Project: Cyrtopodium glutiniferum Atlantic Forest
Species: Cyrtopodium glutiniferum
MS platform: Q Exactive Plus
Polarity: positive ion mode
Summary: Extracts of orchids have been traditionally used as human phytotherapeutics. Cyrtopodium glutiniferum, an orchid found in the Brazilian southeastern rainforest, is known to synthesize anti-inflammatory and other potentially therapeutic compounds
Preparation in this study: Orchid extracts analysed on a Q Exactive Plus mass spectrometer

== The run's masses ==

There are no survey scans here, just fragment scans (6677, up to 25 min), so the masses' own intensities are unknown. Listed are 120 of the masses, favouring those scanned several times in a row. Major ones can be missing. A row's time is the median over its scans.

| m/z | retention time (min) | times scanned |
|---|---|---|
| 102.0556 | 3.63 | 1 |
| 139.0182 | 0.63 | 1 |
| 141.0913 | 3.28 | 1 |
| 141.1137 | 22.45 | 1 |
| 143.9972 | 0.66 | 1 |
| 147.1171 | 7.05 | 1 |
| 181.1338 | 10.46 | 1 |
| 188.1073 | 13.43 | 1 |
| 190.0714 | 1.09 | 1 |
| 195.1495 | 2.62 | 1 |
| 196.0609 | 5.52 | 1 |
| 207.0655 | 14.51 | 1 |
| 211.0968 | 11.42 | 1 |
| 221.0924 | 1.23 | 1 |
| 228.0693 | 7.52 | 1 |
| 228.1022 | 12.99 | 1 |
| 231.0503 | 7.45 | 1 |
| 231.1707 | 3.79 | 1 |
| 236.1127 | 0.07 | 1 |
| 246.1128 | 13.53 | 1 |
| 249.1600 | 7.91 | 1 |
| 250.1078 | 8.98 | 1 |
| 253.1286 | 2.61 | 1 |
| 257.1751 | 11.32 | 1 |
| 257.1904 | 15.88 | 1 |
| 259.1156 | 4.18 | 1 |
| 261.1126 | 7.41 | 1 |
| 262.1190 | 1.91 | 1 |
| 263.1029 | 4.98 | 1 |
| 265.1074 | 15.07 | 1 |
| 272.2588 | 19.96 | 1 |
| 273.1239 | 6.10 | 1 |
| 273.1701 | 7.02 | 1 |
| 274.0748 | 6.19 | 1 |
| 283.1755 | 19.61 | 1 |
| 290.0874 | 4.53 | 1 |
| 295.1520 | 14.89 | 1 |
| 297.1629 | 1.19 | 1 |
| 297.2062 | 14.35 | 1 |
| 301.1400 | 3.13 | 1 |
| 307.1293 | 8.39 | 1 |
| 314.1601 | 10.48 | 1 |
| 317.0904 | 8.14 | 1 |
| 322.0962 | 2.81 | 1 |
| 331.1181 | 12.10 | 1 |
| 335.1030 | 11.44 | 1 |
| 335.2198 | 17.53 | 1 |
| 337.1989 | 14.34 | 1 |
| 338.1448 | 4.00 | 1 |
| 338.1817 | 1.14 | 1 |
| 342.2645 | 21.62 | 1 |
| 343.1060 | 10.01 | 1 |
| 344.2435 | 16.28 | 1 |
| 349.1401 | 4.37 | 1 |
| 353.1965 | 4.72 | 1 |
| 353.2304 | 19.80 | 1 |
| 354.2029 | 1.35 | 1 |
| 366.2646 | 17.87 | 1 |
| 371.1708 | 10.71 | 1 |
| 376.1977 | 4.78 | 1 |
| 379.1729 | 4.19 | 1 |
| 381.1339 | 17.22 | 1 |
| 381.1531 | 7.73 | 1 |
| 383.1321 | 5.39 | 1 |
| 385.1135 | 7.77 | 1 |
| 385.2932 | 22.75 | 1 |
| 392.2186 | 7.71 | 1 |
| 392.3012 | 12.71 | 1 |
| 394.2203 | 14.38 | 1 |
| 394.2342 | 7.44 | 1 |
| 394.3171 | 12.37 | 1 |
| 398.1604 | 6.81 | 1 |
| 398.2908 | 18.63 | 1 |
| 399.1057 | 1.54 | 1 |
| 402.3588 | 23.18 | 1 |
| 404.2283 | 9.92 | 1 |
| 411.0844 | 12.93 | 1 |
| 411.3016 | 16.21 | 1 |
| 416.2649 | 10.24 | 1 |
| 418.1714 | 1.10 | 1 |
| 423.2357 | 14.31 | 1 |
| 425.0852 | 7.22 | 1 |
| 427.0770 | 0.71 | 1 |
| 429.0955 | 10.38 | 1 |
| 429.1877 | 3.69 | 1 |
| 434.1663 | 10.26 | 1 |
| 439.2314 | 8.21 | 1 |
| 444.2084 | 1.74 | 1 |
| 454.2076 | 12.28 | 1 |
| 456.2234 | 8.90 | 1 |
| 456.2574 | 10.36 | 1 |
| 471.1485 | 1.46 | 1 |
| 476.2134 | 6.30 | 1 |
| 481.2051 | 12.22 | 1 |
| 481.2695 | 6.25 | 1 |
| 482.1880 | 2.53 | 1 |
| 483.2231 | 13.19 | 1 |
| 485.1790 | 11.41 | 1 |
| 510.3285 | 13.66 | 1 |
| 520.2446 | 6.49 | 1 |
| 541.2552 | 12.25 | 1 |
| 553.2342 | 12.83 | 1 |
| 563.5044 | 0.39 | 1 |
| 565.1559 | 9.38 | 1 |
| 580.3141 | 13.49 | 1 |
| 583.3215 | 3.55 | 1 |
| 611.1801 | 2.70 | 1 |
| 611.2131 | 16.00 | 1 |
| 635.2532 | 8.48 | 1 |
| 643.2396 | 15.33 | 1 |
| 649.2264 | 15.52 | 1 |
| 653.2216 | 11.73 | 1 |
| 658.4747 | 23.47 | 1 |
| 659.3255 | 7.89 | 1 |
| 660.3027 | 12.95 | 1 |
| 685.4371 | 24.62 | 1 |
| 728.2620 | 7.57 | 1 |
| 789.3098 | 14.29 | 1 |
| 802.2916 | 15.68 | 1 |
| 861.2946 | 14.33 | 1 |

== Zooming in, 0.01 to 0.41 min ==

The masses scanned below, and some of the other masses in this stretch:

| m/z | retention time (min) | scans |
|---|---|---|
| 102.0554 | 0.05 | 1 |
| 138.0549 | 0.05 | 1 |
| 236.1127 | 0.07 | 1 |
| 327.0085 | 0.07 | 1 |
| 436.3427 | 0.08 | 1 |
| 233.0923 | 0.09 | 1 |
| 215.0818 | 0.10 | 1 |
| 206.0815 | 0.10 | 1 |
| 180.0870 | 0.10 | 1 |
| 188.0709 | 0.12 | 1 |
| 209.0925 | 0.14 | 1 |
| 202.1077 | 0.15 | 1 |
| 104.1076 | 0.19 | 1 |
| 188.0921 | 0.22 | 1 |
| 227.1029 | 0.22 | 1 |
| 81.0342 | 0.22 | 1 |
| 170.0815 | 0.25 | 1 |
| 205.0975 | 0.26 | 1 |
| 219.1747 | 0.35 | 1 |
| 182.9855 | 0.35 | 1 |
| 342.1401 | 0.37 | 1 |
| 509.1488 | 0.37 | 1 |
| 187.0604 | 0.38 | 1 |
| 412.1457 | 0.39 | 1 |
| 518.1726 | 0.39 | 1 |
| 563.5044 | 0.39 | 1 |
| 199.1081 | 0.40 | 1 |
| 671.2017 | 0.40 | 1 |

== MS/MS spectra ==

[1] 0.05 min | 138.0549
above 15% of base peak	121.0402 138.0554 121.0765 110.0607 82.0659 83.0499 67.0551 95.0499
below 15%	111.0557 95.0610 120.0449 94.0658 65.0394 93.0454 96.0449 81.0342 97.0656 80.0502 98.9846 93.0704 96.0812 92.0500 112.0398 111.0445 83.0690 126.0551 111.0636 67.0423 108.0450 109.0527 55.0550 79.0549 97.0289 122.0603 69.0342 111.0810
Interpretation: Ion formula probably C7H8NO2+.

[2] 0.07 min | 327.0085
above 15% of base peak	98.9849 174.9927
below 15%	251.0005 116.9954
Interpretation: Ion formula probably C9H19Cl3O4P+.

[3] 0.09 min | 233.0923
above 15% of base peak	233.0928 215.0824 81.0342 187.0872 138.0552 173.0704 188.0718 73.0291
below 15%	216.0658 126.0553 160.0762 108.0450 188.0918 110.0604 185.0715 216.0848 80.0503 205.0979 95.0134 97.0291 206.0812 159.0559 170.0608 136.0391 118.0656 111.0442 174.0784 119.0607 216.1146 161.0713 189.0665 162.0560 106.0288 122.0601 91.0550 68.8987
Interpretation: Composition C12H13N2O3+; not identified further.
Peak formulas, by exact mass:
73.0291 = C3H5O2+
80.0503 = C5H6N+
81.0342 = C5H5O+
91.0550 = C7H7+
95.0134 = C5H3O2+
97.0291 = C5H5O2+
106.0288 = C6H4NO+
108.0450 = C6H6NO+
110.0604 = C6H8NO+
111.0442 = C6H7O2+
118.0656 = C8H8N+
119.0607 = C7H7N2+
122.0601 = C7H8NO+
126.0553 = C6H8NO2+
136.0391 = C7H6NO2+ (loss of C5H7NO)
138.0552 = C7H8NO2+ (loss of C5H5NO)
159.0559 = C9H7N2O+ (loss of C3H6O2)
160.0762 = C10H10NO+ (loss of C2H3NO2)
161.0713 = C9H9N2O+ (loss of C3H4O2)
162.0560 = C9H8NO2+ (loss of C3H5NO)
170.0608 = C11H8NO+ (loss of CH5NO2)
185.0715 = C11H9N2O+ (loss of CH4O2)
187.0872 = C11H11N2O+ (loss of CH2O2)
188.0718 = C11H10NO2+ (loss of CH3NO)
189.0665 = C10H9N2O2+ (loss of C2H4O)
205.0979 = C11H13N2O2+ (loss of CO)
215.0824 = C12H11N2O2+ (loss of H2O)
216.0658 = C12H10NO3+ (loss of NH3)
233.0928 = C12H13N2O3+ (precursor)

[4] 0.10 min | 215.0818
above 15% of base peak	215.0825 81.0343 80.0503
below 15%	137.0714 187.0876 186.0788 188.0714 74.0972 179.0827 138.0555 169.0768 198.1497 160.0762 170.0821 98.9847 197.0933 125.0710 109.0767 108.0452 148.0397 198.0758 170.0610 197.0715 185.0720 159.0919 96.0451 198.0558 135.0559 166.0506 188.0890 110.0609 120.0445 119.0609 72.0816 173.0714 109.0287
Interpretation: Composition C12H11N2O2+; not identified further.
Peak formulas, by exact mass:
80.0503 = C5H6N+
81.0343 = C5H5O+
96.0451 = C5H6NO+
108.0452 = C6H6NO+
110.0609 = C6H8NO+
120.0445 = C7H6NO+ (loss of C5H5NO)
135.0559 = C7H7N2O+ (loss of C5H4O)
138.0555 = C7H8NO2+ (loss of C5H3N)
148.0397 = C8H6NO2+ (loss of C4H5N)
159.0919 = C10H11N2+ (loss of C2O2)
160.0762 = C10H10NO+ (loss of C2HNO)
169.0768 = C11H9N2+ (loss of CH2O2)
170.0610 = C11H8NO+ (loss of CH3NO)
185.0720 = C11H9N2O+ (loss of CH2O)
187.0876 = C11H11N2O+ (loss of CO)
188.0714 = C11H10NO2+ (loss of HCN)
197.0715 = C12H9N2O+ (loss of H2O)
198.0558 = C12H8NO2+ (loss of NH3)
215.0825 = C12H11N2O2+ (precursor)

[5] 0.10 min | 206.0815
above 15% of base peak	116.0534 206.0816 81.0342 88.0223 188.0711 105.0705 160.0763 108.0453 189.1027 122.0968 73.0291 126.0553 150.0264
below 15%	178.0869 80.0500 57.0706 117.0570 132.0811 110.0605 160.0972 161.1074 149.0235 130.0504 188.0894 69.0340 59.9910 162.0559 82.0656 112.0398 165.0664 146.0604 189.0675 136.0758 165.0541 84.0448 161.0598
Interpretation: Composition C11H12NO3+; not identified further.
Peak formulas, by exact mass:
69.0340 = C4H5O+
73.0291 = C3H5O2+
80.0500 = C5H6N+
81.0342 = C5H5O+
105.0705 = C8H9+
108.0453 = C6H6NO+ (loss of C5H6O2)
110.0605 = C6H8NO+ (loss of C5H4O2)
122.0968 = C8H12N+ (loss of C3O3)
126.0553 = C6H8NO2+ (loss of C5H4O)
130.0504 = C5H8NO3+ (loss of C6H4)
132.0811 = C9H10N+ (loss of C2H2O3)
149.0235 = C8H5O3+ (loss of C3H7N)
160.0763 = C10H10NO+ (loss of CH2O2)
162.0559 = C9H8NO2+ (loss of C2H4O)
178.0869 = C10H12NO2+ (loss of CO)
188.0711 = C11H10NO2+ (loss of H2O)
206.0816 = C11H12NO3+ (precursor)

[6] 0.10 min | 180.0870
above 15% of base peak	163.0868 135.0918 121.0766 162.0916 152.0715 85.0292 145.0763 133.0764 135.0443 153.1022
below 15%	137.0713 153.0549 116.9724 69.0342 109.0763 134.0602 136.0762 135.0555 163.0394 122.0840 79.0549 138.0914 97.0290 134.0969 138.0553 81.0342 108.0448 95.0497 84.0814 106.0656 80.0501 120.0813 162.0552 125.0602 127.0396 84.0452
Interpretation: Ion formula probably C6H14NO5+. Some main peaks are unassigned, so the spectrum may be mixed.

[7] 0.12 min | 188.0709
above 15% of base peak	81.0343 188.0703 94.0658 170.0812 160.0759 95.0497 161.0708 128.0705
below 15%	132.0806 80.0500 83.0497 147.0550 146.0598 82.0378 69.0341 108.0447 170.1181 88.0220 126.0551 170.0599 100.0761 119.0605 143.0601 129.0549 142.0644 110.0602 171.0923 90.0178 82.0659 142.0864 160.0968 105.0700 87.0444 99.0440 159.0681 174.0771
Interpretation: Composition C11H10NO2+; not identified further.
Peak formulas, by exact mass:
69.0341 = C4H5O+
80.0500 = C5H6N+
81.0343 = C5H5O+
83.0497 = C5H7O+
95.0497 = C6H7O+ (loss of C5H3NO)
105.0700 = C8H9+ (loss of C3HNO2)
108.0447 = C6H6NO+ (loss of C5H4O)
132.0806 = C9H10N+ (loss of C2O2)
160.0759 = C10H10NO+ (loss of CO)
188.0703 = C11H10NO2+ (precursor)

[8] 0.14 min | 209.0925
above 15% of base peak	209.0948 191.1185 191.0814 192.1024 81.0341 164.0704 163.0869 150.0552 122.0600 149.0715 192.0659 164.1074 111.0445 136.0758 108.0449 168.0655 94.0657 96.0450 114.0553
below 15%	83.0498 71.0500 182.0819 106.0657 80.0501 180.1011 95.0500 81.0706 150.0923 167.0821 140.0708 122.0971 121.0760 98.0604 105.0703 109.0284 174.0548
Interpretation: Precursor loses H2O to 191.0814, CH3NO to 164.0704, CH2O2 to 163.0869, C2H4O2 to 149.0715. By mass alone: 167.0821 C8H11N2O2+, 150.0923 C9H12NO+, 149.0715 C8H9N2O+, 122.0971 C8H12N+, 114.0553 C5H8NO2+, 111.0445 C6H7O2+, 108.0449 C6H6NO+, 106.0657 C7H8N+, 105.0703 C8H9+, 98.0604 C5H8NO+, 96.0450 C5H6NO+, 95.0500 C6H7O+, 94.0657 C6H8N+, 83.0498 C5H7O+, 81.0706 C6H9+, 81.0341 C5H5O+, 80.0501 C5H6N+, 71.0500 C4H7O+.

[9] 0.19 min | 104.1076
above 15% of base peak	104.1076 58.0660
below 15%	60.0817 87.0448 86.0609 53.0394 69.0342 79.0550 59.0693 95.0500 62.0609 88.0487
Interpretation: Best structure, with high confidence: Choline, C[N+](C)(C)CCO (C5H14NO, [M]+).
Chance of each structure for C5H14NO [M]+:
Choline, C[N+](C)(C)CCO, p=97%
other, p=3%
Peak formulas, by exact mass:
53.0394 = C4H5+
58.0660 = C3H8N+ dimethyliminium
60.0817 = C3H10N+ protonated trimethylamine
62.0609 = C2H8NO+ (loss of C3H6)
104.1076 = C5H14NO+ (precursor)

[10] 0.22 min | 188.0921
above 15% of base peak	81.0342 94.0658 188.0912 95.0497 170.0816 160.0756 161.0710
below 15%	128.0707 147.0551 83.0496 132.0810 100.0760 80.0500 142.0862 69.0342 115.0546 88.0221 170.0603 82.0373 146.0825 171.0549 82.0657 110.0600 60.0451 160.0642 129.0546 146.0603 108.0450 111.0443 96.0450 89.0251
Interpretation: Composition C8H14NO4+; not identified further.
Peak formulas, by exact mass:
69.0342 = C4H5O+
80.0500 = C5H6N+
81.0342 = C5H5O+
82.0657 = C5H8N+
83.0496 = C5H7O+
94.0658 = C6H8N+ (loss of C2H6O4)
95.0497 = C6H7O+ (loss of C2H7NO3)
100.0760 = C5H10NO+ (loss of C3H4O3)
110.0600 = C6H8NO+ (loss of C2H6O3)
128.0707 = C6H10NO2+ (loss of C2H4O2)
142.0862 = C7H12NO2+ (loss of CH2O2)
146.0825 = C6H12NO3+ (loss of C2H2O)
170.0816 = C8H12NO3+ (loss of H2O)
188.0912 = C8H14NO4+ (precursor)

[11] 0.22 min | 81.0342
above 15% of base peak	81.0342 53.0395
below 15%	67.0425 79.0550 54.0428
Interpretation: Ion formula probably C5H5O+.
Peak formulas, by exact mass:
53.0395 = C4H5+ (loss of CO)
81.0342 = C5H5O+ (precursor)

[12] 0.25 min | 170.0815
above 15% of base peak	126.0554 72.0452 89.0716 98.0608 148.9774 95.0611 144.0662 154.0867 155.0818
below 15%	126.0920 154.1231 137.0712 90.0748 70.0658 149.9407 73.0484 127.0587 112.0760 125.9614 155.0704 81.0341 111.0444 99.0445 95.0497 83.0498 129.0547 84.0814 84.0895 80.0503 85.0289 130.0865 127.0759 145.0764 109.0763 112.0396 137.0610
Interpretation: C8H12NO3+; most likely C8H11NO3 as [M+H]+. No structure assigned.
Peak formulas, by exact mass:
70.0658 = C4H8N+
72.0452 = C3H6NO+ (loss of C5H6O2)
80.0503 = C5H6N+ (loss of C3H6O3)
81.0341 = C5H5O+ (loss of C3H7NO2)
83.0498 = C5H7O+ (loss of C3H5NO2)
84.0814 = C5H10N+ (loss of C3H2O3)
95.0497 = C6H7O+ (loss of C2H5NO2)
98.0608 = C5H8NO+ (loss of C3H4O2)
99.0445 = C5H7O2+ (loss of C3H5NO)
111.0444 = C6H7O2+ (loss of C2H5NO)
112.0760 = C6H10NO+ (loss of C2H2O2)
126.0554 = C6H8NO2+ (loss of C2H4O)
126.0920 = C7H12NO+ (loss of CO2)
129.0547 = C6H9O3+ (loss of C2H3N)
144.0662 = C6H10NO3+ (loss of C2H2)

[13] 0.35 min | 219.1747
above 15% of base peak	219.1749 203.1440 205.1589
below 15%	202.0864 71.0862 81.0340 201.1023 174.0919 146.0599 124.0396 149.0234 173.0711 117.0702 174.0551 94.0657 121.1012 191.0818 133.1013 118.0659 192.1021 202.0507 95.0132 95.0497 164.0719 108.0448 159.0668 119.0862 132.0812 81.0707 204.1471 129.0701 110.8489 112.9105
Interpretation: Composition C15H23O+; not identified further.
Peak formulas, by exact mass:
71.0862 = C5H11+
81.0340 = C5H5O+
81.0707 = C6H9+
95.0497 = C6H7O+
117.0702 = C9H9+
119.0862 = C9H11+
121.1012 = C9H13+ (loss of C6H10O)
133.1013 = C10H13+ (loss of C5H10O)
203.1440 = C14H19O+ (loss of CH4)
205.1589 = C14H21O+ (loss of CH2)
219.1749 = C15H23O+ (precursor)

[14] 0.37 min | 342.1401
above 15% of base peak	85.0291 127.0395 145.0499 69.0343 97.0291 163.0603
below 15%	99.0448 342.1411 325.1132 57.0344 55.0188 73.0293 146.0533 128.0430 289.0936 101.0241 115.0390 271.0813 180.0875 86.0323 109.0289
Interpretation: C12H24NO10+; most likely C12H20O10 as [M+NH4]+. No structure assigned.
Chance of each structure for C12H20O10 [M+NH4]+:
bis-fructose 2',1:2,1'-dianhydride, OCC1OC2(COC3(CO2)OC(CO)C(O)C3O)C(O)C1O, p=11%
OCC1OC(O)C(O)C(O)C1OC1OC2COC(C2O)C1O, p=10%
OCC1OC2OCC3(OCC(O)C(O)C3O)OC2C(O)C1O, p=10%
OCC1OC2OC3C(OC(CO)C(O)C3O)OC2C(O)C1O, p=10%
OCC1OC2OCC3(OC(CO)C(O)C3O)OC2C(O)C1O, p=9%
other, p=50%
Peak formulas, by exact mass:
55.0188 = C3H3O+
57.0344 = C3H5O+
69.0343 = C4H5O+
73.0293 = C3H5O2+
85.0291 = C4H5O2+
97.0291 = C5H5O2+
99.0448 = C5H7O2+
101.0241 = C4H5O3+
115.0390 = C5H7O3+
127.0395 = C6H7O3+
145.0499 = C6H9O4+
163.0603 = C6H11O5+
180.0875 = C6H14NO5+
289.0936 = C12H17O8+ (loss of 2 H2O + NH3)
342.1411 = C12H24NO10+ (precursor)

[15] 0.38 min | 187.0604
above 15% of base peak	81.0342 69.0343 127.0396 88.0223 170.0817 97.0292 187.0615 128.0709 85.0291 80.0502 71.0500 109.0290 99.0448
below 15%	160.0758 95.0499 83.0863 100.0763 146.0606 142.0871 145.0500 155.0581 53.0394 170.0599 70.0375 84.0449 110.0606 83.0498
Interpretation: Composition C8H11O5+; not identified further.
Chance of each structure for C8H12O6 [M+H-H2O]+:
CC(=O)OC1C(O)C2COC(O2)C1O, p=13%
CC(=O)OC1C2OCC(O2)C(O)C1O, p=12%
other, p=75%
Peak formulas, by exact mass:
53.0394 = C4H5+
69.0343 = C4H5O+
71.0500 = C4H7O+
81.0342 = C5H5O+
83.0498 = C5H7O+
85.0291 = C4H5O2+
95.0499 = C6H7O+ (loss of C2H4O4)
97.0292 = C5H5O2+ (loss of C3H6O3)
99.0448 = C5H7O2+ (loss of C3H4O3)
109.0290 = C6H5O2+ (loss of C2H6O3)
127.0396 = C6H7O3+ (loss of C2H4O2)
145.0500 = C6H9O4+ (loss of C2H2O)
187.0615 = C8H11O5+ (precursor)

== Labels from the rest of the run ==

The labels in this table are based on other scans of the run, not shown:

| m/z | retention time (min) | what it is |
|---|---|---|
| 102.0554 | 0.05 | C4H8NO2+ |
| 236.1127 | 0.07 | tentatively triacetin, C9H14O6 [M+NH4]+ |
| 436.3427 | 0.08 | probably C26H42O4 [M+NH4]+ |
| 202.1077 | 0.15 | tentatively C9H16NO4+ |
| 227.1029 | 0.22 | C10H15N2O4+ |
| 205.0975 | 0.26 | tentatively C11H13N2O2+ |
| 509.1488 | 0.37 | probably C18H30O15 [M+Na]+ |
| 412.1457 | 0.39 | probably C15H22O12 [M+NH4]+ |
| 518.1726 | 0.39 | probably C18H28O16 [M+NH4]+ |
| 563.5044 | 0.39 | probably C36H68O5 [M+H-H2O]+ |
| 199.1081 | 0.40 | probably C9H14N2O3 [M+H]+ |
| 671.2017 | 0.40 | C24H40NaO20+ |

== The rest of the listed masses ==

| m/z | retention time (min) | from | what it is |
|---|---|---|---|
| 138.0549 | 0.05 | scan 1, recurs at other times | tentatively C7H8NO2+ (perhaps background, or a peak's tail) |
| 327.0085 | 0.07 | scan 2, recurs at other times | tentatively C9H19Cl3O4P+ (perhaps background, or a peak's tail) |
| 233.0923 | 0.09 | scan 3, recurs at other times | C12H13N2O3+ (perhaps background, or a peak's tail) |
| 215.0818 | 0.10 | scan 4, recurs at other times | C12H11N2O2+ (perhaps background, or a peak's tail) |
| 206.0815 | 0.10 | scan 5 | C11H12NO3+ |
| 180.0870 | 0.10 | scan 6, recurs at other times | tentatively C6H14NO5+ (the spectrum may be mixed) (perhaps background, or a peak's tail) |
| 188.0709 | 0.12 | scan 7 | C11H10NO2+ |
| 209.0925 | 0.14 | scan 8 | not assigned |
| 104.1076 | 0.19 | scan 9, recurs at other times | Choline, C5H14NO [M]+ (perhaps background, or a peak's tail) |
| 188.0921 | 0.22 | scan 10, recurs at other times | C8H14NO4+ (perhaps background, or a peak's tail) |
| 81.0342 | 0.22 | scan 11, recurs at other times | tentatively C5H5O+ (perhaps background, or a peak's tail) |
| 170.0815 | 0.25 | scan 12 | probably C8H11NO3 [M+H]+ |
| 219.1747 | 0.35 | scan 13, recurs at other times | C15H23O+ (perhaps background, or a peak's tail) |
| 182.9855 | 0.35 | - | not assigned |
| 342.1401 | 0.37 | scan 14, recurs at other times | probably C12H20O10 [M+NH4]+ (perhaps background, or a peak's tail) |
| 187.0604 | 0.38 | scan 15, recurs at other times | C8H11O5+ (perhaps background, or a peak's tail) |